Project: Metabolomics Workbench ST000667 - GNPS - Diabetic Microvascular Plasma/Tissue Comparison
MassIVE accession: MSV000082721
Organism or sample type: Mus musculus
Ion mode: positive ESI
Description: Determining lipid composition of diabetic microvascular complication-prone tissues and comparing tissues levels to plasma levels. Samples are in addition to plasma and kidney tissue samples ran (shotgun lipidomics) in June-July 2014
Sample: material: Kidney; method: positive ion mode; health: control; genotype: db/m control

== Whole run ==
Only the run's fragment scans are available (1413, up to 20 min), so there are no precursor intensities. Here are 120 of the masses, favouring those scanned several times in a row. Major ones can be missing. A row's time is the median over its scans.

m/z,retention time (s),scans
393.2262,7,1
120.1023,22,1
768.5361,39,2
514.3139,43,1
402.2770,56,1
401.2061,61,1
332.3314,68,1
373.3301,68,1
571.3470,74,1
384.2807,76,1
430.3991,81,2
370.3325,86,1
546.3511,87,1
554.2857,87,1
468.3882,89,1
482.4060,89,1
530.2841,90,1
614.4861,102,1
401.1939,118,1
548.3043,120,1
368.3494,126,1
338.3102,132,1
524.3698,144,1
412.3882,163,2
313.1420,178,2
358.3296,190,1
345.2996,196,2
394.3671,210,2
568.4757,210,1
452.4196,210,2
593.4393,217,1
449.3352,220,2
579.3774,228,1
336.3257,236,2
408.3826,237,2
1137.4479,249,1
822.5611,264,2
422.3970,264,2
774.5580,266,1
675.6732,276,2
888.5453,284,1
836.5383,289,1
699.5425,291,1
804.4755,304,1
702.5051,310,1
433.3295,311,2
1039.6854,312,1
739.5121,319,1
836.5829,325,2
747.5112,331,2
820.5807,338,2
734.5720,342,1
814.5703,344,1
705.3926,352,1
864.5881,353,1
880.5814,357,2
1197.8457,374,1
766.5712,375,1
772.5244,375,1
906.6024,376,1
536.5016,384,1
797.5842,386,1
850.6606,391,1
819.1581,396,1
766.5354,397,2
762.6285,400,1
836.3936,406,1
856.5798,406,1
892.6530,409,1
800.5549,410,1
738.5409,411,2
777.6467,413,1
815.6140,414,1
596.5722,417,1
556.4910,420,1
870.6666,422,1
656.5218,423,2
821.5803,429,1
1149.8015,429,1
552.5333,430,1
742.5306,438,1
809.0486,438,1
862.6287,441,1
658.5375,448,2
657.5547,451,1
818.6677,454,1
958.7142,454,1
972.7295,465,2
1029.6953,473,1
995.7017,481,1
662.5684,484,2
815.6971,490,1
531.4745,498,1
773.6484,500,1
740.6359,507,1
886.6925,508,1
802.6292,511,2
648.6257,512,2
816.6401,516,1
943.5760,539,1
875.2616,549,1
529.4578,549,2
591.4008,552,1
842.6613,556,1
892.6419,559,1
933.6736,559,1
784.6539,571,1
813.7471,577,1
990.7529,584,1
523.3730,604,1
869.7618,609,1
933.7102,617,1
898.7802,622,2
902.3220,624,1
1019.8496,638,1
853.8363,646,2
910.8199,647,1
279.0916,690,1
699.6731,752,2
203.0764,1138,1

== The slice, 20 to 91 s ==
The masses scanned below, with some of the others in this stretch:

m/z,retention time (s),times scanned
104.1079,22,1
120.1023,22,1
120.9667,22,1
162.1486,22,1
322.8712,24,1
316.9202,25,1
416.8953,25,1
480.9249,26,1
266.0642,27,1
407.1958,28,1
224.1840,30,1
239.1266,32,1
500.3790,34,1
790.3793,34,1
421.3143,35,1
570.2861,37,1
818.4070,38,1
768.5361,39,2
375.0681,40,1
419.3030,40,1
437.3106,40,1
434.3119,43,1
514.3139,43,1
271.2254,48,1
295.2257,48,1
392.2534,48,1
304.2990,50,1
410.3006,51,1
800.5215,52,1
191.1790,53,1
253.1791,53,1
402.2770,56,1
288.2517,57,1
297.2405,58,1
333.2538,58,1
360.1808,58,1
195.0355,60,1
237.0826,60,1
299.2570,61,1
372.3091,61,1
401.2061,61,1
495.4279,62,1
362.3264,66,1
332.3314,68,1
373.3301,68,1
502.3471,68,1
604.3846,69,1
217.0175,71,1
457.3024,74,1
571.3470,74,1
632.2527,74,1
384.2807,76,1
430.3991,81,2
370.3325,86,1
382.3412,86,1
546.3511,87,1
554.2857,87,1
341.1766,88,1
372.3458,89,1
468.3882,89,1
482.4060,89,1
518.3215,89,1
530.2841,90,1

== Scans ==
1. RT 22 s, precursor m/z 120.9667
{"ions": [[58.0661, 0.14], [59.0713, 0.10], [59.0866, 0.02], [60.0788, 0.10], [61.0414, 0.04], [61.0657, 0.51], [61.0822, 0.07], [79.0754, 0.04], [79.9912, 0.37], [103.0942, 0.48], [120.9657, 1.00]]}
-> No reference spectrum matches. No formula scored well.

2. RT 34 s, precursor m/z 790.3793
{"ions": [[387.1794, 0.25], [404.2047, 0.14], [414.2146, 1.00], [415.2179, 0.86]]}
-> Tentative composition C44H56NO12+. This ion alone may not settle the call. Estimated probability 0.57.

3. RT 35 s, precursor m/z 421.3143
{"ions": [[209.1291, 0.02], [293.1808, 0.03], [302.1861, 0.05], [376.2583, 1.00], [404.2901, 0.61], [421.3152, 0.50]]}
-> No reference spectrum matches. Formula candidates: C23H41N4O3+, score 0.86. Top candidate: [M+H]+ of C23H40N4O3. Assuming C23H41N4O3+: fragments: 404.2901 C23H38N3O3+, 376.2583 C21H34N3O3+. Neutral losses: NH3 to 404.2901, C2H7N to 376.2583.

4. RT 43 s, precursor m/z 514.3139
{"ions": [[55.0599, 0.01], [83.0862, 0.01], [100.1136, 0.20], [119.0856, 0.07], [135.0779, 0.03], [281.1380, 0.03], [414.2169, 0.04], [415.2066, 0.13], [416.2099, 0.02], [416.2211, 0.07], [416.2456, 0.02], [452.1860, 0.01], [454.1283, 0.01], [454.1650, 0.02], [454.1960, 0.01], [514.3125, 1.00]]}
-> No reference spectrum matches. No formula scored well. Small ions: 119.0856 C9H11+, 83.0862 C6H11+.

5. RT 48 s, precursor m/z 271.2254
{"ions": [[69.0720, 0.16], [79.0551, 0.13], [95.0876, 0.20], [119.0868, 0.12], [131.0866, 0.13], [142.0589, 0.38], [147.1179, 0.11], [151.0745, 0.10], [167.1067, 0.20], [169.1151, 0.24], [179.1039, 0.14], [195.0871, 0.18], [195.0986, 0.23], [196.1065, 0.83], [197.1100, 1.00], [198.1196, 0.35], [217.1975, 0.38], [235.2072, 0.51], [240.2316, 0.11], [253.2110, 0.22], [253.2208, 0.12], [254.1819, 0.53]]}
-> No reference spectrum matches. No formula scored well.

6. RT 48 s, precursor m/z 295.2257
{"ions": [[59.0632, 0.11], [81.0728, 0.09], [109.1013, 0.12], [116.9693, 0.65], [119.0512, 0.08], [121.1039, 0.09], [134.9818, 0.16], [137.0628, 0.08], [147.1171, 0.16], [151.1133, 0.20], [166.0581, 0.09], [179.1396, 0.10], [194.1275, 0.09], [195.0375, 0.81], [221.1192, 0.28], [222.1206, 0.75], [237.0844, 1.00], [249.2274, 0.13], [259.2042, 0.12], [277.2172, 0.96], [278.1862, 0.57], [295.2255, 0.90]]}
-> Tentative composition C18H31O3+. This spectrum alone may not be enough to confirm it. Some main peaks are unassigned, so the spectrum may be mixed.

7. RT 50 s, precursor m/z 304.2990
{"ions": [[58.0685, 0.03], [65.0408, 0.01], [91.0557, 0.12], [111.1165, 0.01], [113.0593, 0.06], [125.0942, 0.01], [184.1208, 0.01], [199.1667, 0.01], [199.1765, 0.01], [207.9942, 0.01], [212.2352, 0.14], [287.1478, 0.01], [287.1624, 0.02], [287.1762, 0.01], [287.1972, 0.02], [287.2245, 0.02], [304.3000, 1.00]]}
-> The ion is C21H38N+. A better scan would help confirm this.

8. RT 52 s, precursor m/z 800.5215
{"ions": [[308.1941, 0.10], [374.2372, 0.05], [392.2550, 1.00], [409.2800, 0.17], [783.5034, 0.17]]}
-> Tentative composition C42H70N7O8+. This ion alone may not settle the call. Estimated probability 0.69.

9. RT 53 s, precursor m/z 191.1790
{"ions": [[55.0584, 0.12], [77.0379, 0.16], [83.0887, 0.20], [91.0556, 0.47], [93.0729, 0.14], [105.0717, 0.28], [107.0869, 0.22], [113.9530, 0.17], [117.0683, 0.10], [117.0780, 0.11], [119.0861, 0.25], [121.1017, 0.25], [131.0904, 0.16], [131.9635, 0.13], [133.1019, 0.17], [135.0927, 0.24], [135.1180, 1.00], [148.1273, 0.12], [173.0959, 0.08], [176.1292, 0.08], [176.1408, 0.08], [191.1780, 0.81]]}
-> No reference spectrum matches. No formula scored well. Neutral losses: C4H8 to 135.1180. Small ions: 135.1180 C10H15+, 133.1019 C10H13+, 121.1017 C9H13+, 119.0861 C9H11+, 77.0379 C6H5+.

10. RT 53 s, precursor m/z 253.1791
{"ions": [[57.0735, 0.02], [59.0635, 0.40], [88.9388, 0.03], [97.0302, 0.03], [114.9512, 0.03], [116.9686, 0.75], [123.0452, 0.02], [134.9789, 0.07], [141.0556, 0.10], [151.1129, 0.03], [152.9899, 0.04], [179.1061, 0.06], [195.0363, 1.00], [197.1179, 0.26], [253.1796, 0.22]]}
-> Tentative composition C15H25O3+. This spectrum alone may not be enough to confirm it. Some main peaks are unassigned, so the spectrum may be mixed.

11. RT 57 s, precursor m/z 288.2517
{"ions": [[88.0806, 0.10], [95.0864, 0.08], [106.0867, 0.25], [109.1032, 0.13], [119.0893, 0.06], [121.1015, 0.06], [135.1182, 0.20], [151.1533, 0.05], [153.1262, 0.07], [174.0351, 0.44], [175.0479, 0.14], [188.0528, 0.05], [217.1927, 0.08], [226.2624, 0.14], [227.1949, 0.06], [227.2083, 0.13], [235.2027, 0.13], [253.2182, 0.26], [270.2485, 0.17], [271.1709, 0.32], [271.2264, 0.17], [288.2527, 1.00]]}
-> Fragments: 271.2264 C16H31O3+, 121.1015 C9H13+, 106.0867 C4H12NO2+, 95.0864 C7H11+. Tentative composition C16H34NO3+.

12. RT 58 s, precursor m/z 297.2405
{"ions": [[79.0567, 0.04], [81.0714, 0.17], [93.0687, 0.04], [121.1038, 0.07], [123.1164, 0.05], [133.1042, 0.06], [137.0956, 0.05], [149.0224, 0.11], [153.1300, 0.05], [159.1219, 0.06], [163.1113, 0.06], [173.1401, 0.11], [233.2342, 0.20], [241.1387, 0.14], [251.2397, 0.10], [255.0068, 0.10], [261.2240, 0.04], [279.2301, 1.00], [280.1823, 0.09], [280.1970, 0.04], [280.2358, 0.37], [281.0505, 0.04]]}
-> Fragments: 163.1113 C11H15O+, 137.0956 C9H13O+, 123.1164 C9H15+. C18H33O3+; most likely C18H32O3 as [M+H]+. No structure assigned.

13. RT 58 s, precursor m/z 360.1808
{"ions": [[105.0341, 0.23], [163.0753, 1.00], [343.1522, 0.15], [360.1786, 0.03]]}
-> Tentatively Di(propylene glycol) dibenzoate, CC(COCC(C)OC(=O)c1ccccc1)OC(=O)c1ccccc1 or a related isomer (C20H22O5, [M+NH4]+). Estimated probability 0.58.
Structure candidates for C20H22O5 [M+NH4]+, most likely first: Di(propylene glycol) dibenzoate, CC(COCC(C)OC(=O)c1ccccc1)OC(=O)c1ccccc1 0.40; 3-(3-benzoyloxypropoxy)propyl benzoate, O=C(OCCCOCCCOC(=O)c1ccccc1)c1ccccc1 0.08; 2-(2-benzoyloxypropoxy)propyl benzoate, CC(COC(=O)c1ccccc1)OCC(C)OC(=O)c1ccccc1 0.04; 2-(1-benzoyloxypropan-2-yloxy)propyl benzoate, CC(COC(=O)c1ccccc1)OC(C)COC(=O)c1ccccc1 0.03; none of these 0.45

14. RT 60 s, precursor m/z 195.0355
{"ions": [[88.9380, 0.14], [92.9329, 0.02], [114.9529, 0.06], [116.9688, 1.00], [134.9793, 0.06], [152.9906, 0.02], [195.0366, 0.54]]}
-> Likely inorganic or metal-containing ion. Estimated probability 0.80.

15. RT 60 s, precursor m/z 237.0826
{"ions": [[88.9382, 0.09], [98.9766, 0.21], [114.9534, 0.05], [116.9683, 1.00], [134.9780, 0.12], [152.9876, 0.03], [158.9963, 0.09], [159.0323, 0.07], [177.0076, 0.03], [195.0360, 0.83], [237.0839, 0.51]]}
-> Likely inorganic or metal-containing ion. Estimated probability 0.93.

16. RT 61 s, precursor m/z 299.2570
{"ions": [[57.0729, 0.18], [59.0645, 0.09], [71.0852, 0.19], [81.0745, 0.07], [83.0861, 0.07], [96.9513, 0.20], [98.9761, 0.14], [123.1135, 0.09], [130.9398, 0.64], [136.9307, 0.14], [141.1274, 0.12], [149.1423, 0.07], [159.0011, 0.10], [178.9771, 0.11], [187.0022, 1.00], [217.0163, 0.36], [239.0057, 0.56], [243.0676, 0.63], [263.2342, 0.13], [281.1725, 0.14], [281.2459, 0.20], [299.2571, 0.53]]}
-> Tentative composition C18H35O3+. A better scan would help confirm this. Some main peaks are unassigned, so the spectrum may be mixed.

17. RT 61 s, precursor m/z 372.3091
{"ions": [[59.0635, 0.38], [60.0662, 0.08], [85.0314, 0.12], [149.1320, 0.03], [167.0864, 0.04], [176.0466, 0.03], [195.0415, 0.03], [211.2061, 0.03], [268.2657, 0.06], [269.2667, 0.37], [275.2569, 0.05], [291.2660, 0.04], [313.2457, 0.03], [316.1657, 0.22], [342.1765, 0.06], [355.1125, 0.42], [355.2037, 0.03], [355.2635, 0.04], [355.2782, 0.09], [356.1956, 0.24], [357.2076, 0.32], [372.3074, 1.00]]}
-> The ion is C21H42NO4+. A better scan would help confirm this.

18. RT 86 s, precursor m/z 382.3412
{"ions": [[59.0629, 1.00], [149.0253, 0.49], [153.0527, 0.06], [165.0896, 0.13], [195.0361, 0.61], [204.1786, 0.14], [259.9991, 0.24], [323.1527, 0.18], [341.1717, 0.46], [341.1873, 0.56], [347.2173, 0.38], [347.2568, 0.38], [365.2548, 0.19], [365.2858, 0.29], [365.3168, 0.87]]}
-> Tentative composition C20H46NO5+. What was isolated is the M+2 isotope of that ion.

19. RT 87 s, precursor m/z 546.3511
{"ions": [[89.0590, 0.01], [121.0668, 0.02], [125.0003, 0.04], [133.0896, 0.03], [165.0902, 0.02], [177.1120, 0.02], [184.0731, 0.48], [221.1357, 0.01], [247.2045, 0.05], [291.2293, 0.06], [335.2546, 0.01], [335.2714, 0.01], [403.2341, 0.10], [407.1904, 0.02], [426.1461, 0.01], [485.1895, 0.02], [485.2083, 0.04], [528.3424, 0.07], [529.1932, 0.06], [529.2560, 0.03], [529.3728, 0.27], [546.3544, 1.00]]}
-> Tentatively the lipid LPC 20:3 (C28H52NO7P, [M+H]+). A better scan would help confirm this. Estimated probability 0.53.

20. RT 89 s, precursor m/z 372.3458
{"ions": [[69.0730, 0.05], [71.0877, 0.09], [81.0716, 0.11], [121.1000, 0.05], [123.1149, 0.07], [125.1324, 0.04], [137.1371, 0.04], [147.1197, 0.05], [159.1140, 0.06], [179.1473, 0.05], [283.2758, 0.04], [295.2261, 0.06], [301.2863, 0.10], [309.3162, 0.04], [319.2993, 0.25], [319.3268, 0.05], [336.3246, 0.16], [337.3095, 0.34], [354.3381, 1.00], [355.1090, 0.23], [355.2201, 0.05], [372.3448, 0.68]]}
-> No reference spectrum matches. Formula candidates: C22H46NO3+, score 0.91. Top candidate: [M+H]+ of C22H45NO3. Assuming C22H46NO3+: peaks explained: 354.3381 C22H44NO2+, 337.3095 C22H41O2+. Neutral losses: H2O to 354.3381, H2O + NH3 to 337.3095.

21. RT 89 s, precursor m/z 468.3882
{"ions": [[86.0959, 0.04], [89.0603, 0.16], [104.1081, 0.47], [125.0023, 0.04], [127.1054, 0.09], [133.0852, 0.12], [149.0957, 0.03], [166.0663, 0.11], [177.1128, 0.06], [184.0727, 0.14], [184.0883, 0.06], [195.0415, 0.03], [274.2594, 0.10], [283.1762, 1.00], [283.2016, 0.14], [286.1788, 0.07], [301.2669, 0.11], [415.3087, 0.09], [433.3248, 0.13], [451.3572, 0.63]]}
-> Tentative composition C24H54NO7+. Estimated probability 0.73.

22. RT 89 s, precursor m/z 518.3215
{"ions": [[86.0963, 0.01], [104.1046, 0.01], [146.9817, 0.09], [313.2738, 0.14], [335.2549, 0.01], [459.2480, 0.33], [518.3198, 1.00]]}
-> Tentatively the lipid LPC 16:0 (C24H50NO7P, [M+Na]+). Estimated probability 0.64.

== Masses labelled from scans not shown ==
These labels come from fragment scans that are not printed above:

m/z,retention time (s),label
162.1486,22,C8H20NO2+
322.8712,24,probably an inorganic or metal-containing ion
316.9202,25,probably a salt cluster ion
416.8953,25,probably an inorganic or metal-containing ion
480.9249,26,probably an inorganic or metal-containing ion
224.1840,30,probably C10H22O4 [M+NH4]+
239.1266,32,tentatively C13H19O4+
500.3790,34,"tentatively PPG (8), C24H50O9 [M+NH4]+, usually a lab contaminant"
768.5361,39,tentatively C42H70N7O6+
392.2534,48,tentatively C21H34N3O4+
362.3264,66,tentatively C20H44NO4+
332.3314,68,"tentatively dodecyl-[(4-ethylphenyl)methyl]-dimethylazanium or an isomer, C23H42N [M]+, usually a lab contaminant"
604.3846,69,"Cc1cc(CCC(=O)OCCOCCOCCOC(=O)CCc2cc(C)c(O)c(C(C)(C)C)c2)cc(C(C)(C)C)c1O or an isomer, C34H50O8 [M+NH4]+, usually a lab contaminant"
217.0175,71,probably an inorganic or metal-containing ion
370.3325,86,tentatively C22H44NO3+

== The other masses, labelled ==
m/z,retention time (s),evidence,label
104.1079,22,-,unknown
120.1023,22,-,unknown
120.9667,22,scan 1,unknown
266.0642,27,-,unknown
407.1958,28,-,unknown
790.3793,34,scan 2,tentatively C44H56NO12+
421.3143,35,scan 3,unknown
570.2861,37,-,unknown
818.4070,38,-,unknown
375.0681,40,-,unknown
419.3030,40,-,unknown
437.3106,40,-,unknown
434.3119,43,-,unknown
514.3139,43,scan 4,unknown
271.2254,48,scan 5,unknown
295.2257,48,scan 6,tentatively C18H31O3+ (the spectrum may be mixed)
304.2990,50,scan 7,probably C21H38N+
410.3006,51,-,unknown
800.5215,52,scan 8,tentatively C42H70N7O8+
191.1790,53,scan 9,unknown
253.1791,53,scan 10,tentatively C15H25O3+ (the spectrum may be mixed)
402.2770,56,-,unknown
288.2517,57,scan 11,tentatively C16H34NO3+
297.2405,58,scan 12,probably C18H32O3 [M+H]+
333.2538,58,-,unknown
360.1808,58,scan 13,"tentatively Di(propylene glycol) dibenzoate or an isomer, C20H22O5 [M+NH4]+, usually a lab contaminant"
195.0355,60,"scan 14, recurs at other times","probably an inorganic or metal-containing ion (perhaps background, or a peak's tail)"
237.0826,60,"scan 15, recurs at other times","probably an inorganic or metal-containing ion (perhaps background, or a peak's tail)"
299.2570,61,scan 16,tentatively C18H35O3+ (the spectrum may be mixed)
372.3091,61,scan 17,probably C21H42NO4+
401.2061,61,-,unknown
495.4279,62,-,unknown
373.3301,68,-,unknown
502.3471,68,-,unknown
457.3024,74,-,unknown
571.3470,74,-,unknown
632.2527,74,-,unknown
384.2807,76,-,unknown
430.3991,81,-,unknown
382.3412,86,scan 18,perhaps an isotope peak of C20H46NO5+
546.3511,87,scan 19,"tentatively LPC 20:3, C28H52NO7P [M+H]+"
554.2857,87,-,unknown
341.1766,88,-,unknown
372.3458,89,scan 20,unknown
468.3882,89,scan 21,"tentatively C24H54NO7+, in a PEG-type series, so probably a contaminant"
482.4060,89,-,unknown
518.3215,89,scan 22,"tentatively LPC 16:0, C24H50NO7P [M+Na]+"
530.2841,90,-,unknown